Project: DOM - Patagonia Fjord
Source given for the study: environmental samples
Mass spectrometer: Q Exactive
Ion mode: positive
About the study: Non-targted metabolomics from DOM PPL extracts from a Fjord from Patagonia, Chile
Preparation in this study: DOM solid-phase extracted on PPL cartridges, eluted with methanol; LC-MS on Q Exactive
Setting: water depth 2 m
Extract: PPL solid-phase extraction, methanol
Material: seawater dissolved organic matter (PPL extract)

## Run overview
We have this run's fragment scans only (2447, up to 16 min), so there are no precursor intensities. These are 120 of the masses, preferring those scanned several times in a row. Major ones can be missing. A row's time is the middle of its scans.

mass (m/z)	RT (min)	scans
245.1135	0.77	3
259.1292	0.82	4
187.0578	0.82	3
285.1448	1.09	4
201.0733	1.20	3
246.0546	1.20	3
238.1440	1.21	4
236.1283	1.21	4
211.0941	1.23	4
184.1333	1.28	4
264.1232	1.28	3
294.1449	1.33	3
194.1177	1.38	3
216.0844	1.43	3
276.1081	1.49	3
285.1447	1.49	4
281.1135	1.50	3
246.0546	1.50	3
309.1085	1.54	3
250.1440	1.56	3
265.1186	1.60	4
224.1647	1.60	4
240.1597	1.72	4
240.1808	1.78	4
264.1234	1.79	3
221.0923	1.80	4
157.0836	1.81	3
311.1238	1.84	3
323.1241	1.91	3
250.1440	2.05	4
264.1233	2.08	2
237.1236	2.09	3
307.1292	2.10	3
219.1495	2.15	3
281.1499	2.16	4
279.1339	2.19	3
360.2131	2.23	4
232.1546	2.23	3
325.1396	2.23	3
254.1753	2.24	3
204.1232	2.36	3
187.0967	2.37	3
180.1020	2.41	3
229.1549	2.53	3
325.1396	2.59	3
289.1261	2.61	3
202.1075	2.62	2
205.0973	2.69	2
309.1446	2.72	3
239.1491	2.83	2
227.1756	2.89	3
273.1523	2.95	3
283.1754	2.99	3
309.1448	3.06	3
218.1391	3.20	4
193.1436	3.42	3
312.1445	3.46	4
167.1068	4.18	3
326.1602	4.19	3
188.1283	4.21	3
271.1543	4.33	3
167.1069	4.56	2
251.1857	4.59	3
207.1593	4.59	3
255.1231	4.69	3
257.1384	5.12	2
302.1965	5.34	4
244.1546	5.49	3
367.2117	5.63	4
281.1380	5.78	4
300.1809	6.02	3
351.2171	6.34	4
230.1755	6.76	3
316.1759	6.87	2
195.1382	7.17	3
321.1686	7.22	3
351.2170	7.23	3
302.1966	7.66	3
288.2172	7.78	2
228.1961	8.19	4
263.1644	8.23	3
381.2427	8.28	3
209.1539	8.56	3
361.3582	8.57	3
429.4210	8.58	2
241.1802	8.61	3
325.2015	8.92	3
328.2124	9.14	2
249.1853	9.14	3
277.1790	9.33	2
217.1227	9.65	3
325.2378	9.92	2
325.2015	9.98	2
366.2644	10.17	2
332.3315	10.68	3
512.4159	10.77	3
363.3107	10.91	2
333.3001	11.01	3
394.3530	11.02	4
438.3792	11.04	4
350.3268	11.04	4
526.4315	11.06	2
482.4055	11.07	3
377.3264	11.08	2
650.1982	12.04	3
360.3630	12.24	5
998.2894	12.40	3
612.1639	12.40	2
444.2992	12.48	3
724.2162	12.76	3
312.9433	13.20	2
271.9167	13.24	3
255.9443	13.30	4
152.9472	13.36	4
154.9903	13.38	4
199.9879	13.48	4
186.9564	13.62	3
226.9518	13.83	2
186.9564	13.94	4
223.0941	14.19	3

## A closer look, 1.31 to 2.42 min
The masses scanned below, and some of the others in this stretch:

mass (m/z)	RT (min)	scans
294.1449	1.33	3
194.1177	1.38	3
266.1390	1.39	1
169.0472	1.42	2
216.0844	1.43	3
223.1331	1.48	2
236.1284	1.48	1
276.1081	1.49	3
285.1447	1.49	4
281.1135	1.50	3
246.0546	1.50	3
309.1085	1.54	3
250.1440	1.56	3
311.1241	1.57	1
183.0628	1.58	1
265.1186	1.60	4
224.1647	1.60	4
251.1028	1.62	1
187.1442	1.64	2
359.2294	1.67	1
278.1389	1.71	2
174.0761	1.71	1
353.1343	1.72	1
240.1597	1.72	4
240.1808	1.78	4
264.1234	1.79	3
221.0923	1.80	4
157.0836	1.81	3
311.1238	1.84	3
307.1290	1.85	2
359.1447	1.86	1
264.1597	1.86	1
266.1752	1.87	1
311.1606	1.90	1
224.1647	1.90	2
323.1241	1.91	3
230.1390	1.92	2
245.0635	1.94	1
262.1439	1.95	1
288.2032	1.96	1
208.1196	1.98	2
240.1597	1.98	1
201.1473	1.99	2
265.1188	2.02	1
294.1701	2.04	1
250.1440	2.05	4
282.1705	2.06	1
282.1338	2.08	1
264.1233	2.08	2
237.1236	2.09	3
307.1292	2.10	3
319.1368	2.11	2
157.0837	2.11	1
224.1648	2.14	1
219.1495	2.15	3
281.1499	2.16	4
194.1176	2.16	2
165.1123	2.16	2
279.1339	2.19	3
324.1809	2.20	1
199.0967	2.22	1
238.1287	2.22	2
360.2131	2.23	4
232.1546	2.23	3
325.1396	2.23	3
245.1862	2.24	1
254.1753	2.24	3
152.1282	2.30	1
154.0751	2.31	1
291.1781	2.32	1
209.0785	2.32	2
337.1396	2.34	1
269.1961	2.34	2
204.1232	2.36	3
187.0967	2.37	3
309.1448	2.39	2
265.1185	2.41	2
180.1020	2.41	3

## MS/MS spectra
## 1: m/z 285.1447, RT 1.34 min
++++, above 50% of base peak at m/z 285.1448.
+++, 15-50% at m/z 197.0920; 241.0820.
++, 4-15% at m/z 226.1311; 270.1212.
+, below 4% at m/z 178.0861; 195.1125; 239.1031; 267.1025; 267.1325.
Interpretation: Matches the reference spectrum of Palythene. Formula C13H20N2O5, ion [M+H]+, structure O=C(O)CN=C1CC(O)(CO)CC(NC=CC)=C1OC. The isomer CCC=NC1=C(OC)C(=NCC(=O)O)CC(O)(CO)C1 fits about as well. Compound class: Organic acids and derivatives / Carboxylic acids and derivatives.
Fragment ions: m/z 178.0861 C10H12NO2+ | m/z 195.1125 C10H15N2O2+ (loss of C3H6O3) | m/z 197.0920 C9H13N2O3+ (loss of C4H8O2) | m/z 226.1311 C11H18N2O3+• | m/z 239.1031 C11H15N2O4+ (loss of C2H6O) | m/z 241.0820 C10H13N2O5+ (loss of C3H8) | m/z 270.1212 C12H18N2O5+• | m/z 285.1448 precursor

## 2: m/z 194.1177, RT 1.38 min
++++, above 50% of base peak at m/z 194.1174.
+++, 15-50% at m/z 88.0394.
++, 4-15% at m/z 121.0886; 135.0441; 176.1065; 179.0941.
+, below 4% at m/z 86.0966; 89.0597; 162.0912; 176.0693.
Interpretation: Composition C11H16NO2+; not identified further. Possibly formed in the source. Estimated probability 0.99.
Fragment ions: m/z 86.0966 C5H12N+ | m/z 88.0394 C3H6NO2+ | m/z 135.0441 C8H7O2+ (loss of C3H9N) | m/z 162.0912 C10H12NO+ (loss of CH4O) | m/z 176.1065 C11H14NO+ (loss of H2O) | m/z 179.0941 C10H13NO2+• | m/z 194.1174 precursor

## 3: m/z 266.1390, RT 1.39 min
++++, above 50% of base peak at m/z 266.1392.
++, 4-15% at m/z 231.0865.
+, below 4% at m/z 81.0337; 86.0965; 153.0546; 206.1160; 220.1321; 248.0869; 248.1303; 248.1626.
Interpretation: Best ion formula, uncertain: C14H20NO4+. Estimated probability 0.87.
Fragment ions: m/z 81.0337 C5H5O+ | m/z 86.0965 C5H12N+ | m/z 153.0546 C8H9O3+ | m/z 266.1392 precursor

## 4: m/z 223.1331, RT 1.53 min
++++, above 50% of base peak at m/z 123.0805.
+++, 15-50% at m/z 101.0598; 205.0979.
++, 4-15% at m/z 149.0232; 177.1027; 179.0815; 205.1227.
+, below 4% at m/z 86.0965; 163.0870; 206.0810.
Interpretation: Best ion formula, uncertain: C13H19O3+. This ion alone may not settle the call. Estimated probability 0.82.
Fragment ions: m/z 101.0598 C5H9O2+ | m/z 205.1227 C13H17O2+ (loss of H2O)

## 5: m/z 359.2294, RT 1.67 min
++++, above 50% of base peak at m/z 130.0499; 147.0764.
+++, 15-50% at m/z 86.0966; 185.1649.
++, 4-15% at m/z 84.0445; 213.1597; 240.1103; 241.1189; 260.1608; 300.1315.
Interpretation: C16H31N4O5+; most likely C16H30N4O5 as [M+H]+. No structure assigned. Estimated probability 0.94. Likely class: Polypeptides.
Fragment ions: m/z 84.0445 C4H6NO+ | m/z 86.0966 C5H12N+ | m/z 130.0499 C5H8NO3+ | m/z 147.0764 C5H11N2O3+ | m/z 185.1649 C10H21N2O+ | m/z 213.1597 C11H21N2O2+ | m/z 241.1189 C11H17N2O4+ | m/z 260.1608 C11H22N3O4+ (loss of C5H9NO)
Ranked candidates for C16H30N4O5 [M+H]+: Val-Leu-Gln, CC(C)CC(NC(=O)C(N)C(C)C)C(=O)NC(CCC(N)=O)C(=O)O, p=21% | Val-Ile-Gln, CCC(C)C(NC(=O)C(N)C(C)C)C(=O)NC(CCC(N)=O)C(=O)O, p=12% | not listed, p=67%

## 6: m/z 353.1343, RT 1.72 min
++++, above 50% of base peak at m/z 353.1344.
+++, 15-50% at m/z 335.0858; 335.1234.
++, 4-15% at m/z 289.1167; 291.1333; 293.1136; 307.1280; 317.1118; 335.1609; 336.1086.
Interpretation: Best ion formula, uncertain: C16H21N2O7+. Estimated probability 0.60.
Fragment ions: m/z 291.1333 C15H19N2O4+ (loss of CH2O3) | m/z 293.1136 C14H17N2O5+ (loss of C2H4O2) | m/z 307.1280 C15H19N2O5+ (loss of CH2O2) | m/z 335.1234 C16H19N2O6+ (loss of H2O) | m/z 336.1086 C16H18NO7+ (loss of NH3) | m/z 353.1344 precursor

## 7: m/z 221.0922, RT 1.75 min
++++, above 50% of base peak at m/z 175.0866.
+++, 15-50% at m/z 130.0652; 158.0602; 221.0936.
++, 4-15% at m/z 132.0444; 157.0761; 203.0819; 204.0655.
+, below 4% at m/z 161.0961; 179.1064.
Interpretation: [M+H]+ of C11H12N2O3; best candidate, uncertain: Oxindolylalanine, NC(CC1C(=O)Nc2ccccc21)C(=O)O. Estimated probability 0.64. Likely class: Indoles and derivatives.
Fragment ions: m/z 130.0652 C9H8N+ (loss of C2H5NO3) | m/z 132.0444 C8H6NO+ (loss of C3H7NO2) | m/z 157.0761 C10H9N2+ (loss of CH2O2 + H2O) | m/z 158.0602 C10H8NO+ (loss of CH5NO2) | m/z 175.0866 C10H11N2O+ (loss of CH2O2) | m/z 203.0819 C11H11N2O2+ (loss of H2O) | m/z 204.0655 C11H10NO3+ (loss of NH3) | m/z 221.0936 precursor
Ranked candidates for C11H12N2O3 [M+H]+: Oxindolylalanine, NC(CC1C(=O)Nc2ccccc21)C(=O)O, p=64% | O=C(O)C1CC2c3ccccc3NOC2N1, p=4% | 2-(3-amino-2-oxo-3,4-dihydro-1H-quinolin-4-yl)acetic acid, NC1C(=O)Nc2ccccc2C1CC(=O)O, p=4% | O=C(O)C1CC2(O)c3ccccc3NC2N1, p=3% | not listed, p=25%

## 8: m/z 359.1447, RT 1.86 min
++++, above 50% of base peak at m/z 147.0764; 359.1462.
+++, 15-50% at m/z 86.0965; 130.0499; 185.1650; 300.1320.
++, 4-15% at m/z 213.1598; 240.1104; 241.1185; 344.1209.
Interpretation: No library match. Candidate ion formulas, none certain: C15H23N2O8+ 0.67. Under C15H23N2O8+: assigned product ions: 241.1185 C11H17N2O4+, 213.1598 C11H21N2O2+, 147.0764 C5H11N2O3+, 130.0499 C5H8NO3+, 86.0965 C5H12N+.

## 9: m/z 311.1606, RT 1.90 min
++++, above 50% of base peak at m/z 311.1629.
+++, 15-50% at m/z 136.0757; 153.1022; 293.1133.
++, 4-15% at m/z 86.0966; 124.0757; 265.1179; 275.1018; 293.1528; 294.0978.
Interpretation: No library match. No confident formula. Losses from the precursor: C2H6O to 265.1179. By mass alone: 153.1022 C8H13N2O+, 136.0757 C8H10NO+, 124.0757 C7H10NO+, 86.0966 C5H12N+. Commonly read as 136.0757 (tyrosine immonium), 86.0966 (leucine or isoleucine immonium), though other structures fit.

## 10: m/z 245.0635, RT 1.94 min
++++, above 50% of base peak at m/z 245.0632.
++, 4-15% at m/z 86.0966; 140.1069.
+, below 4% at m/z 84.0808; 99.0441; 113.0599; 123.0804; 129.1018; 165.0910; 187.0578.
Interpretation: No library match. No confident formula. By mass alone: 113.0599 C6H9O2+, 99.0441 C5H7O2+.

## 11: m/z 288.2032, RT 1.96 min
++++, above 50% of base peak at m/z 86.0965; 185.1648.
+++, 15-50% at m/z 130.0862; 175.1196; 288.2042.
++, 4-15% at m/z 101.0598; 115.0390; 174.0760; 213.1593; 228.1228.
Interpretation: Best ion formula, uncertain: C12H26N5O3+. This spectrum alone may not be enough to confirm it. Estimated probability 0.66.
Fragment ions: m/z 86.0965 C5H12N+ | m/z 101.0598 C5H9O2+ | m/z 115.0390 C5H7O3+ | m/z 130.0862 C6H12NO2+ | m/z 175.1196 C6H15N4O2+ | m/z 185.1648 C10H21N2O+ | m/z 213.1593 C11H21N2O2+ (loss of CH5N3O) | m/z 228.1228 C9H16N4O3+• | m/z 288.2042 precursor

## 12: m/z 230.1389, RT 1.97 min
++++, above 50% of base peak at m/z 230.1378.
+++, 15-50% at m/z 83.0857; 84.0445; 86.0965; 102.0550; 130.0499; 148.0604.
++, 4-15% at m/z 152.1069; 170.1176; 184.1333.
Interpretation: Likely 2-(cyclohexylamino)pentanedioic acid, O=C(O)CCC(NC1CCCCC1)C(=O)O (C11H19NO4, [M+H]+). Estimated probability 0.71. Likely class: Carboxylic acids and derivatives.
Fragment ions: m/z 83.0857 C6H11+ (*C1CCCCC1) | m/z 84.0445 C4H6NO+ | m/z 86.0965 C5H12N+ | m/z 102.0550 C4H8NO2+ | m/z 130.0499 C5H8NO3+ | m/z 148.0604 C5H10NO4+ (*NC(CCC(=O)O)C(=O)O) | m/z 152.1069 C9H14NO+ (loss of C2H6O3) | m/z 170.1176 C9H16NO2+ (*CC(NC1CCCCC1)C(=O)O) | m/z 184.1333 C10H18NO2+ (loss of CH2O2) | m/z 230.1378 precursor
Ranked candidates for C11H19NO4 [M+H]+: 2-(cyclohexylamino)pentanedioic acid, O=C(O)CCC(NC1CCCCC1)C(=O)O, p=71% | not listed, p=29%

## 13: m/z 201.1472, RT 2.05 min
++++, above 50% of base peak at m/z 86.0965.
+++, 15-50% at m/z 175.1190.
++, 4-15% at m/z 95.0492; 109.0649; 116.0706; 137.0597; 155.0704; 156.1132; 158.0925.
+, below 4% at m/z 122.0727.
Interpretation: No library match. No confident formula. By mass alone: 158.0925 C6H12N3O2+, 156.1132 C7H14N3O+.

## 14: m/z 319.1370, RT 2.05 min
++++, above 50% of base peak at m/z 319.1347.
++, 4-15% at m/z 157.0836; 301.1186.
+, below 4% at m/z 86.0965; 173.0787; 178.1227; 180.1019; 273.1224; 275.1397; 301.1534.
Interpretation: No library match. No confident formula. Losses from the precursor: C6H10O4 to 173.0787, C6H10O5 to 157.0836. By mass alone: 86.0965 C5H12N+.

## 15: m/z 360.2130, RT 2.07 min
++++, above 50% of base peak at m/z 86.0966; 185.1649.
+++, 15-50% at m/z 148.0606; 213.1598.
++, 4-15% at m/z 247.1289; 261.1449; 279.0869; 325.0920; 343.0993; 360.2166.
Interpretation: C16H30N3O6+; most likely C16H29N3O6 as [M+H]+. No structure assigned. Estimated probability 0.97. Likely class: Polypeptides.
Fragment ions: m/z 86.0966 C5H12N+ | m/z 148.0606 C5H10NO4+ | m/z 185.1649 C10H21N2O+ | m/z 213.1598 C11H21N2O2+ | m/z 247.1289 C10H19N2O5+ | m/z 261.1449 C11H21N2O5+ (loss of C5H9NO) | m/z 360.2166 precursor
Ranked candidates for C16H29N3O6 [M+H]+: Leu-Val-Glu, CC(C)CC(N)C(=O)NC(C(=O)NC(CCC(=O)O)C(=O)O)C(C)C, p=18% | Ile-Val-Glu, CCC(C)C(N)C(=O)NC(C(=O)NC(CCC(=O)O)C(=O)O)C(C)C, p=9% | Val-Leu-Glu, CC(C)CC(NC(=O)C(N)C(C)C)C(=O)NC(CCC(=O)O)C(=O)O, p=4% | not listed, p=69%

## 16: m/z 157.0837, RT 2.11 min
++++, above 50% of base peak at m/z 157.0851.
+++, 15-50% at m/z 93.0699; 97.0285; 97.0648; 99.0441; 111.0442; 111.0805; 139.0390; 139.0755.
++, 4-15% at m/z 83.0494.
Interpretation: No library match. No confident formula. By mass alone: 111.0442 C6H7O2+, 99.0441 C5H7O2+, 97.0285 C5H5O2+, 83.0494 C5H7O+.

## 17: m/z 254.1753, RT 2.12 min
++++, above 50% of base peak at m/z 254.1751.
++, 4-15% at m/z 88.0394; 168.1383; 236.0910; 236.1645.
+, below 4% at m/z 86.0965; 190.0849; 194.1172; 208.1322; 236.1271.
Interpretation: Best ion formula, uncertain: C14H24NO3+. Estimated probability 0.89.
Fragment ions: m/z 86.0965 C5H12N+ | m/z 88.0394 C3H6NO2+ | m/z 168.1383 C10H18NO+ (loss of C4H6O2) | m/z 194.1172 C11H16NO2+ (loss of C3H8O) | m/z 236.1645 C14H22NO2+ (loss of H2O) | m/z 254.1751 precursor

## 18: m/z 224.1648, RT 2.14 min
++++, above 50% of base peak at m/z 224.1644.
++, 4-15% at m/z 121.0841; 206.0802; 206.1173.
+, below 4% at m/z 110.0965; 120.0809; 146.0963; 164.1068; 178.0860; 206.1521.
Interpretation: Best ion formula, uncertain: C13H22NO2+.

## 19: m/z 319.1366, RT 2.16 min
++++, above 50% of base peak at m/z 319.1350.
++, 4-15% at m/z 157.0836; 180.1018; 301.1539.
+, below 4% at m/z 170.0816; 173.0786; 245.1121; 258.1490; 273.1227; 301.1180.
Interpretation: Best ion formula, uncertain: C12H24NaO8+. A better scan would help confirm this.

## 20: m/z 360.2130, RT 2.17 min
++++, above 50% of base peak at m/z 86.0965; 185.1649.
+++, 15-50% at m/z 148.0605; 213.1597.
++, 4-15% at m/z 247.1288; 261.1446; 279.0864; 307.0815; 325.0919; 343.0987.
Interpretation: C16H30N3O6+; most likely C16H29N3O6 as [M+H]+. No structure assigned. Estimated probability 0.97. Likely class: Polypeptides.
Fragment ions: m/z 86.0965 C5H12N+ | m/z 148.0605 C5H10NO4+ | m/z 185.1649 C10H21N2O+ | m/z 213.1597 C11H21N2O2+ | m/z 247.1288 C10H19N2O5+ | m/z 261.1446 C11H21N2O5+ (loss of C5H9NO)
Ranked candidates for C16H29N3O6 [M+H]+: Leu-Val-Glu, CC(C)CC(N)C(=O)NC(C(=O)NC(CCC(=O)O)C(=O)O)C(C)C, p=18% | Ile-Val-Glu, CCC(C)C(N)C(=O)NC(C(=O)NC(CCC(=O)O)C(=O)O)C(C)C, p=9% | Val-Leu-Glu, CC(C)CC(NC(=O)C(N)C(C)C)C(=O)NC(CCC(=O)O)C(=O)O, p=4% | not listed, p=69%

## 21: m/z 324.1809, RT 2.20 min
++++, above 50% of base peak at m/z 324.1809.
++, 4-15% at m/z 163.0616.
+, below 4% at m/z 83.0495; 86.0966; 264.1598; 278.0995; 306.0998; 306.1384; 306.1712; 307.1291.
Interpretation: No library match. No confident formula. Losses from the precursor: H2O to 306.1712, C2H4O2 to 264.1598. By mass alone: 86.0966 C5H12N+, 83.0495 C5H7O+. Commonly read as 86.0966 (leucine or isoleucine immonium), though other structures fit.

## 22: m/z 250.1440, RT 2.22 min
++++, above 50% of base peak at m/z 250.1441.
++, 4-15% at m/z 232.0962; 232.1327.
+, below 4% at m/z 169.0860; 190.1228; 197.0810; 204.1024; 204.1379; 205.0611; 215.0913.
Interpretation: Composition C14H20NO3+; not identified further. Estimated probability 0.99.
Fragment ions: m/z 169.0860 C9H13O3+ (loss of C5H7N) | m/z 190.1228 C12H16NO+ (loss of C2H4O2) | m/z 204.1024 C12H14NO2+ (loss of C2H6O) | m/z 204.1379 C13H18NO+ (loss of CH2O2) | m/z 232.1327 C14H18NO2+ (loss of H2O) | m/z 250.1441 precursor

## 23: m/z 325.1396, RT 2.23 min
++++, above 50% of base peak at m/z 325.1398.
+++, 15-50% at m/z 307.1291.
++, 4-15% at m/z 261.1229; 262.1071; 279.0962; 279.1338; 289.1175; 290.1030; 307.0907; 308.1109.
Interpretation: C15H21N2O6+; most likely C15H20N2O6 as [M+H]+. No structure assigned. Estimated probability 0.73.
Fragment ions: m/z 261.1229 C14H17N2O3+ (loss of CH2O2 + H2O) | m/z 262.1071 C14H16NO4+ (loss of CH5NO2) | m/z 279.1338 C14H19N2O4+ (loss of CH2O2) | m/z 289.1175 C15H17N2O4+ (loss of 2 H2O) | m/z 290.1030 C15H16NO5+ (loss of H2O + NH3) | m/z 307.1291 C15H19N2O5+ (loss of H2O) | m/z 325.1398 precursor

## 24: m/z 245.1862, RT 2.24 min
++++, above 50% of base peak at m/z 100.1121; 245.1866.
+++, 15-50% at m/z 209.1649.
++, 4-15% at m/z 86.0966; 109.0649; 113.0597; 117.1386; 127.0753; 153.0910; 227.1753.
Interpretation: C12H25N2O3+; most likely C12H24N2O3 as [M+H]+. No structure assigned. A better scan would help confirm this. Estimated probability 0.90.
Fragment ions: m/z 86.0966 C5H12N+ | m/z 100.1121 C6H14N+ | m/z 109.0649 C7H9O+ | m/z 113.0597 C6H9O2+ | m/z 117.1386 C6H17N2+ | m/z 127.0753 C7H11O2+ | m/z 153.0910 C9H13O2+ | m/z 209.1649 C12H21N2O+ (loss of 2 H2O) | m/z 227.1753 C12H23N2O2+ (loss of H2O) | m/z 245.1866 precursor
Ranked candidates for C12H24N2O3 [M+H]+: 6-(6-aminohexylamino)-6-oxohexanoic acid, NCCCCCCNC(=O)CCCCC(=O)O (in silico), p=20% | not listed, p=80%

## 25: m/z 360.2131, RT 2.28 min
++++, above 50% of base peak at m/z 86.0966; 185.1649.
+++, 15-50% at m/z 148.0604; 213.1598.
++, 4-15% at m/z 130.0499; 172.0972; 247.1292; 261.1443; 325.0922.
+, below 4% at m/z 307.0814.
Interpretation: C16H30N3O6+; most likely C16H29N3O6 as [M+H]+. No structure assigned. Estimated probability 0.99. Likely class: Polypeptides.
Fragment ions: m/z 86.0966 C5H12N+ | m/z 130.0499 C5H8NO3+ | m/z 148.0604 C5H10NO4+ | m/z 172.0972 C8H14NO3+ | m/z 185.1649 C10H21N2O+ | m/z 213.1598 C11H21N2O2+ | m/z 247.1292 C10H19N2O5+ | m/z 261.1443 C11H21N2O5+ (loss of C5H9NO)
Ranked candidates for C16H29N3O6 [M+H]+: Leu-Val-Glu, CC(C)CC(N)C(=O)NC(C(=O)NC(CCC(=O)O)C(=O)O)C(C)C, p=18% | Ile-Val-Glu, CCC(C)C(N)C(=O)NC(C(=O)NC(CCC(=O)O)C(=O)O)C(C)C, p=9% | Val-Leu-Glu, CC(C)CC(NC(=O)C(N)C(C)C)C(=O)NC(CCC(=O)O)C(=O)O, p=4% | not listed, p=69%

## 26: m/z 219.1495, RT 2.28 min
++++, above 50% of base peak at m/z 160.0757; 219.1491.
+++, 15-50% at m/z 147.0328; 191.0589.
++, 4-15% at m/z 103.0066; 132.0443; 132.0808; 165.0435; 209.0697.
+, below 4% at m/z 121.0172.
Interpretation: Composition C13H19N2O+; not identified further. Estimated probability 0.97.
Fragment ions: m/z 132.0443 C8H6NO+ (loss of C5H13N) | m/z 132.0808 C9H10N+ (loss of C4H9NO) | m/z 160.0757 C10H10NO+ (loss of C3H9N) | m/z 219.1491 precursor

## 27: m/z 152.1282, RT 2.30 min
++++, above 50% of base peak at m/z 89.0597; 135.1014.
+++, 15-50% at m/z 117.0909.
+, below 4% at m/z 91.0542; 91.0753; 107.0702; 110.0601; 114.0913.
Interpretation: Likely 2-(2-Ethoxyethoxy)ethanol, CCOCCOCCO (C6H14O3, [M+NH4]+). Estimated probability 0.77. Likely class: Organooxygen compounds.
Fragment ions: m/z 89.0597 C4H9O2+ | m/z 117.0909 C6H13O2+ (loss of H2O + NH3) | m/z 135.1014 C6H15O3+ (loss of NH3)
Ranked candidates for C6H14O3 [M+NH4]+: 2-(2-Ethoxyethoxy)ethanol, CCOCCOCCO, p=77% | not listed, p=23%

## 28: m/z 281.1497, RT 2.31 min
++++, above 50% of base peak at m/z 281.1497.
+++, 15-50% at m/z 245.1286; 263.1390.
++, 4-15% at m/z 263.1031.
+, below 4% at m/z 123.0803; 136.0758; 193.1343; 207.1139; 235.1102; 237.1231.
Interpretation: Composition C14H21N2O4+; not identified further. Estimated probability 0.99.
Fragment ions: m/z 136.0758 C8H10NO+ | m/z 193.1343 C11H17N2O+ (loss of C3H4O3) | m/z 237.1231 C12H17N2O3+ (loss of C2H4O) | m/z 245.1286 C14H17N2O2+ (loss of 2 H2O) | m/z 263.1390 C14H19N2O3+ (loss of H2O) | m/z 281.1497 precursor
Ranked candidates for C14H20N2O4 [M+H]+: NCCCC(NC(Cc1ccccc1)C(=O)O)C(=O)O, p=15% | 2,5-bis(propylamino)terephthalic acid, CCCNc1cc(C(=O)O)c(NCCC)cc1C(=O)O, p=9% | not listed, p=76%

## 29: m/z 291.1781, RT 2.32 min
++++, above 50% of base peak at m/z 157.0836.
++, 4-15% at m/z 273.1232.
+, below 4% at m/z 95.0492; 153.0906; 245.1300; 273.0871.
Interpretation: Elutes with scan 27, and together they fit one molecule, C6H14O3, as [M+NH4]+ there and [2M+Na]+ here. That would make the ion C12H28NaO6+.
Fragment ions: m/z 157.0836 C6H14NaO3+

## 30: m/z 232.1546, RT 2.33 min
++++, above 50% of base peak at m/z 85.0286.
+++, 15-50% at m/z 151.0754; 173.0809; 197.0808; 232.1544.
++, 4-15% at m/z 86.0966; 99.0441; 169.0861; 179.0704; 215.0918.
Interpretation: [M+H]+ of CAR 4:0, C11H21NO4 (rule-based lipid annotation). The spectrum gives chain length, not branching or attachment site.
Fragment ions: m/z 85.0286 C4H5O2+ | m/z 86.0966 C5H12N+ | m/z 99.0441 C5H7O2+ | m/z 151.0754 C9H11O2+ | m/z 169.0861 C9H13O3+ | m/z 173.0809 C8H13O4+ (loss of C3H9N) | m/z 232.1544 precursor

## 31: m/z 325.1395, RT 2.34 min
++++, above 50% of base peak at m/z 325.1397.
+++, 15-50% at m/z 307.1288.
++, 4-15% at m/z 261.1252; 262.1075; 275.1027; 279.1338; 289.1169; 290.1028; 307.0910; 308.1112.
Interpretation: C15H21N2O6+; most likely C15H20N2O6 as [M+H]+. No structure assigned. Estimated probability 0.74.
Fragment ions: m/z 262.1075 C14H16NO4+ (loss of CH5NO2) | m/z 275.1027 C14H15N2O4+ | m/z 279.1338 C14H19N2O4+ (loss of CH2O2) | m/z 290.1028 C15H16NO5+ (loss of H2O + NH3) | m/z 307.1288 C15H19N2O5+ (loss of H2O) | m/z 325.1397 precursor

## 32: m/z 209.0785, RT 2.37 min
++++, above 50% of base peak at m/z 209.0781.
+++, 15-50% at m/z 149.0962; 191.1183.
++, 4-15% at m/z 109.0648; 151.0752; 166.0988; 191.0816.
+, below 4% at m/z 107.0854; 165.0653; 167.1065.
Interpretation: Best ion formula, uncertain: C9H14NaO4+.

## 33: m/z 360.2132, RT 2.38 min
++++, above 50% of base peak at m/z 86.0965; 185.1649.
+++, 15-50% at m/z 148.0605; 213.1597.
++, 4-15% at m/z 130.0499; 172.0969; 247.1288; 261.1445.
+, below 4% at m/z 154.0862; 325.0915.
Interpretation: C16H30N3O6+; most likely C16H29N3O6 as [M+H]+. No structure assigned. Estimated probability 0.99. Likely class: Polypeptides.
Fragment ions: m/z 86.0965 C5H12N+ | m/z 130.0499 C5H8NO3+ | m/z 148.0605 C5H10NO4+ | m/z 172.0969 C8H14NO3+ | m/z 185.1649 C10H21N2O+ | m/z 213.1597 C11H21N2O2+ | m/z 247.1288 C10H19N2O5+ | m/z 261.1445 C11H21N2O5+ (loss of C5H9NO)
Ranked candidates for C16H29N3O6 [M+H]+: Leu-Val-Glu, CC(C)CC(N)C(=O)NC(C(=O)NC(CCC(=O)O)C(=O)O)C(C)C, p=18% | Ile-Val-Glu, CCC(C)C(N)C(=O)NC(C(=O)NC(CCC(=O)O)C(=O)O)C(C)C, p=9% | Val-Leu-Glu, CC(C)CC(NC(=O)C(N)C(C)C)C(=O)NC(CCC(=O)O)C(=O)O, p=4% | not listed, p=69%

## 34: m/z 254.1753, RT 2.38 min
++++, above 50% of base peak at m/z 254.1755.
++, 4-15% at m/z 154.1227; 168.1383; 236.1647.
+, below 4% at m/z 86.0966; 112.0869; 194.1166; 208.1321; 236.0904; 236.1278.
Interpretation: Best ion formula, uncertain: C14H24NO3+. Estimated probability 0.89.
Fragment ions: m/z 86.0966 C5H12N+ | m/z 154.1227 C9H16NO+ | m/z 168.1383 C10H18NO+ (loss of C4H6O2) | m/z 236.1647 C14H22NO2+ (loss of H2O) | m/z 254.1755 precursor

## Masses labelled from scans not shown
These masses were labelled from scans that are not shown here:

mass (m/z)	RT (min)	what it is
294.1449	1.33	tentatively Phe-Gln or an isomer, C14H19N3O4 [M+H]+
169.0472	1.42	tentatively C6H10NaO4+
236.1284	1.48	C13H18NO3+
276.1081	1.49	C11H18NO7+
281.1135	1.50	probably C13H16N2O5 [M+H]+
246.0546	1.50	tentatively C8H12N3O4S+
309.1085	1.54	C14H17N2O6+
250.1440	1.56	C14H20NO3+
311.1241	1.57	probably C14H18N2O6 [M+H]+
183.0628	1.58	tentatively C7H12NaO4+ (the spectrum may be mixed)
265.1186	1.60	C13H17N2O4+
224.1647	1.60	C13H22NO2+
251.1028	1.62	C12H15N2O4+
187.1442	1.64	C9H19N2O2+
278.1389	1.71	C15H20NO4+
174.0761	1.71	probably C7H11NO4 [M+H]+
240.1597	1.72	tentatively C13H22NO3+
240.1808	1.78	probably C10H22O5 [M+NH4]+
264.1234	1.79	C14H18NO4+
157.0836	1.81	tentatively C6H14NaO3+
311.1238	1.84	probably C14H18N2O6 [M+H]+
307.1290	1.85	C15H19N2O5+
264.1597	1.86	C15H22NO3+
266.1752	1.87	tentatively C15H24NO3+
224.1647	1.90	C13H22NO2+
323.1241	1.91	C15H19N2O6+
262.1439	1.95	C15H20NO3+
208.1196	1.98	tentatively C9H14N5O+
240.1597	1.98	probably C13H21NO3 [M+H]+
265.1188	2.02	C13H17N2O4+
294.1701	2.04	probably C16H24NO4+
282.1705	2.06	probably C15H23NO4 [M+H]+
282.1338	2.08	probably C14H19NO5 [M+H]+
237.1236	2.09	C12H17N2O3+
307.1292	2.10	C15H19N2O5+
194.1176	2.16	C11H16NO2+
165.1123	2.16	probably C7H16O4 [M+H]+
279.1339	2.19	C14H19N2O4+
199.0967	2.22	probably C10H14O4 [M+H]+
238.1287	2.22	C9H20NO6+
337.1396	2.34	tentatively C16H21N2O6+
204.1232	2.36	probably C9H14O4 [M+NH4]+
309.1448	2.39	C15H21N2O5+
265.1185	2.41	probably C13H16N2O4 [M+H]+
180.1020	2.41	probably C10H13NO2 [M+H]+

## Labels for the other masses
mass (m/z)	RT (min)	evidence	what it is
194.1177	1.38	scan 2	C11H16NO2+
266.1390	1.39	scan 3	tentatively C14H20NO4+
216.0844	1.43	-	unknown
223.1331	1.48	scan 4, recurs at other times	tentatively C13H19O3+ (perhaps background, or a peak's tail)
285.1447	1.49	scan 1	putatively Palythene or an isomer, C13H20N2O5 [M+H]+
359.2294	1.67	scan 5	probably C16H30N4O5 [M+H]+
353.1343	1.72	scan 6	tentatively C16H21N2O7+
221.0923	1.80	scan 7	tentatively Oxindolylalanine, C11H12N2O3 [M+H]+
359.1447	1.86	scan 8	unknown
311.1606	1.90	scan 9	unknown
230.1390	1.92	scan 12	likely 2-(cyclohexylamino)pentanedioic acid, C11H19NO4 [M+H]+
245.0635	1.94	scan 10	unknown
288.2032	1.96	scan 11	tentatively C12H26N5O3+
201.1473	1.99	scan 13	unknown
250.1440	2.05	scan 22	C14H20NO3+
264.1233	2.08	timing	probably [M+H-H2O]+ of the molecule that gives 282.1338 (C14H19NO5)
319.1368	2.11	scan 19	tentatively C12H24NaO8+
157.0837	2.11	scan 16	unknown
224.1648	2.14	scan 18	tentatively C13H22NO2+
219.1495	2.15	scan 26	C13H19N2O+
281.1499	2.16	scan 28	C14H21N2O4+
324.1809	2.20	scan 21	unknown
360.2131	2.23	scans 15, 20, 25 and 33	probably C16H29N3O6 [M+H]+
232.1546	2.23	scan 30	CAR 4:0, C11H21NO4 [M+H]+
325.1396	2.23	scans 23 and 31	probably C15H20N2O6 [M+H]+
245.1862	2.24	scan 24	probably C12H24N2O3 [M+H]+
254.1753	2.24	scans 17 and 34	tentatively C14H24NO3+
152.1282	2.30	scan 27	likely 2-(2-Ethoxyethoxy)ethanol, C6H14O3 [M+NH4]+, usually a lab contaminant
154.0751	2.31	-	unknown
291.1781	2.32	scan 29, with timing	probably [2M+Na]+ of the molecule that gives 152.1282 (likely 2-(2-Ethoxyethoxy)ethanol), usually a lab contaminant
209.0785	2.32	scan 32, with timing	probably [M+Na]+ of the molecule that gives 204.1232 (C9H14O4)
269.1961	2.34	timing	probably [2M+H]+ of the molecule that gives 152.1282 (likely 2-(2-Ethoxyethoxy)ethanol), usually a lab contaminant
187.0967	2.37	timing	probably [M+H]+ of the molecule that gives 204.1232 (C9H14O4)

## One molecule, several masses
- At 2.08 min, 2 masses probably come from one molecule, C14H19NO5: 282.1338 [M+H]+ and 264.1233 [M+H-H2O]+.
- At 2.30 min, 3 masses probably come from one molecule, likely 2-(2-Ethoxyethoxy)ethanol (C6H14O3), usually a lab contaminant: 152.1282 [M+NH4]+, 269.1961 [2M+H]+ and 291.1781 [2M+Na]+.
- At 2.36 min, 3 masses probably come from one molecule, C9H14O4: 204.1232 [M+NH4]+, 187.0967 [M+H]+ and 209.0785 [M+Na]+.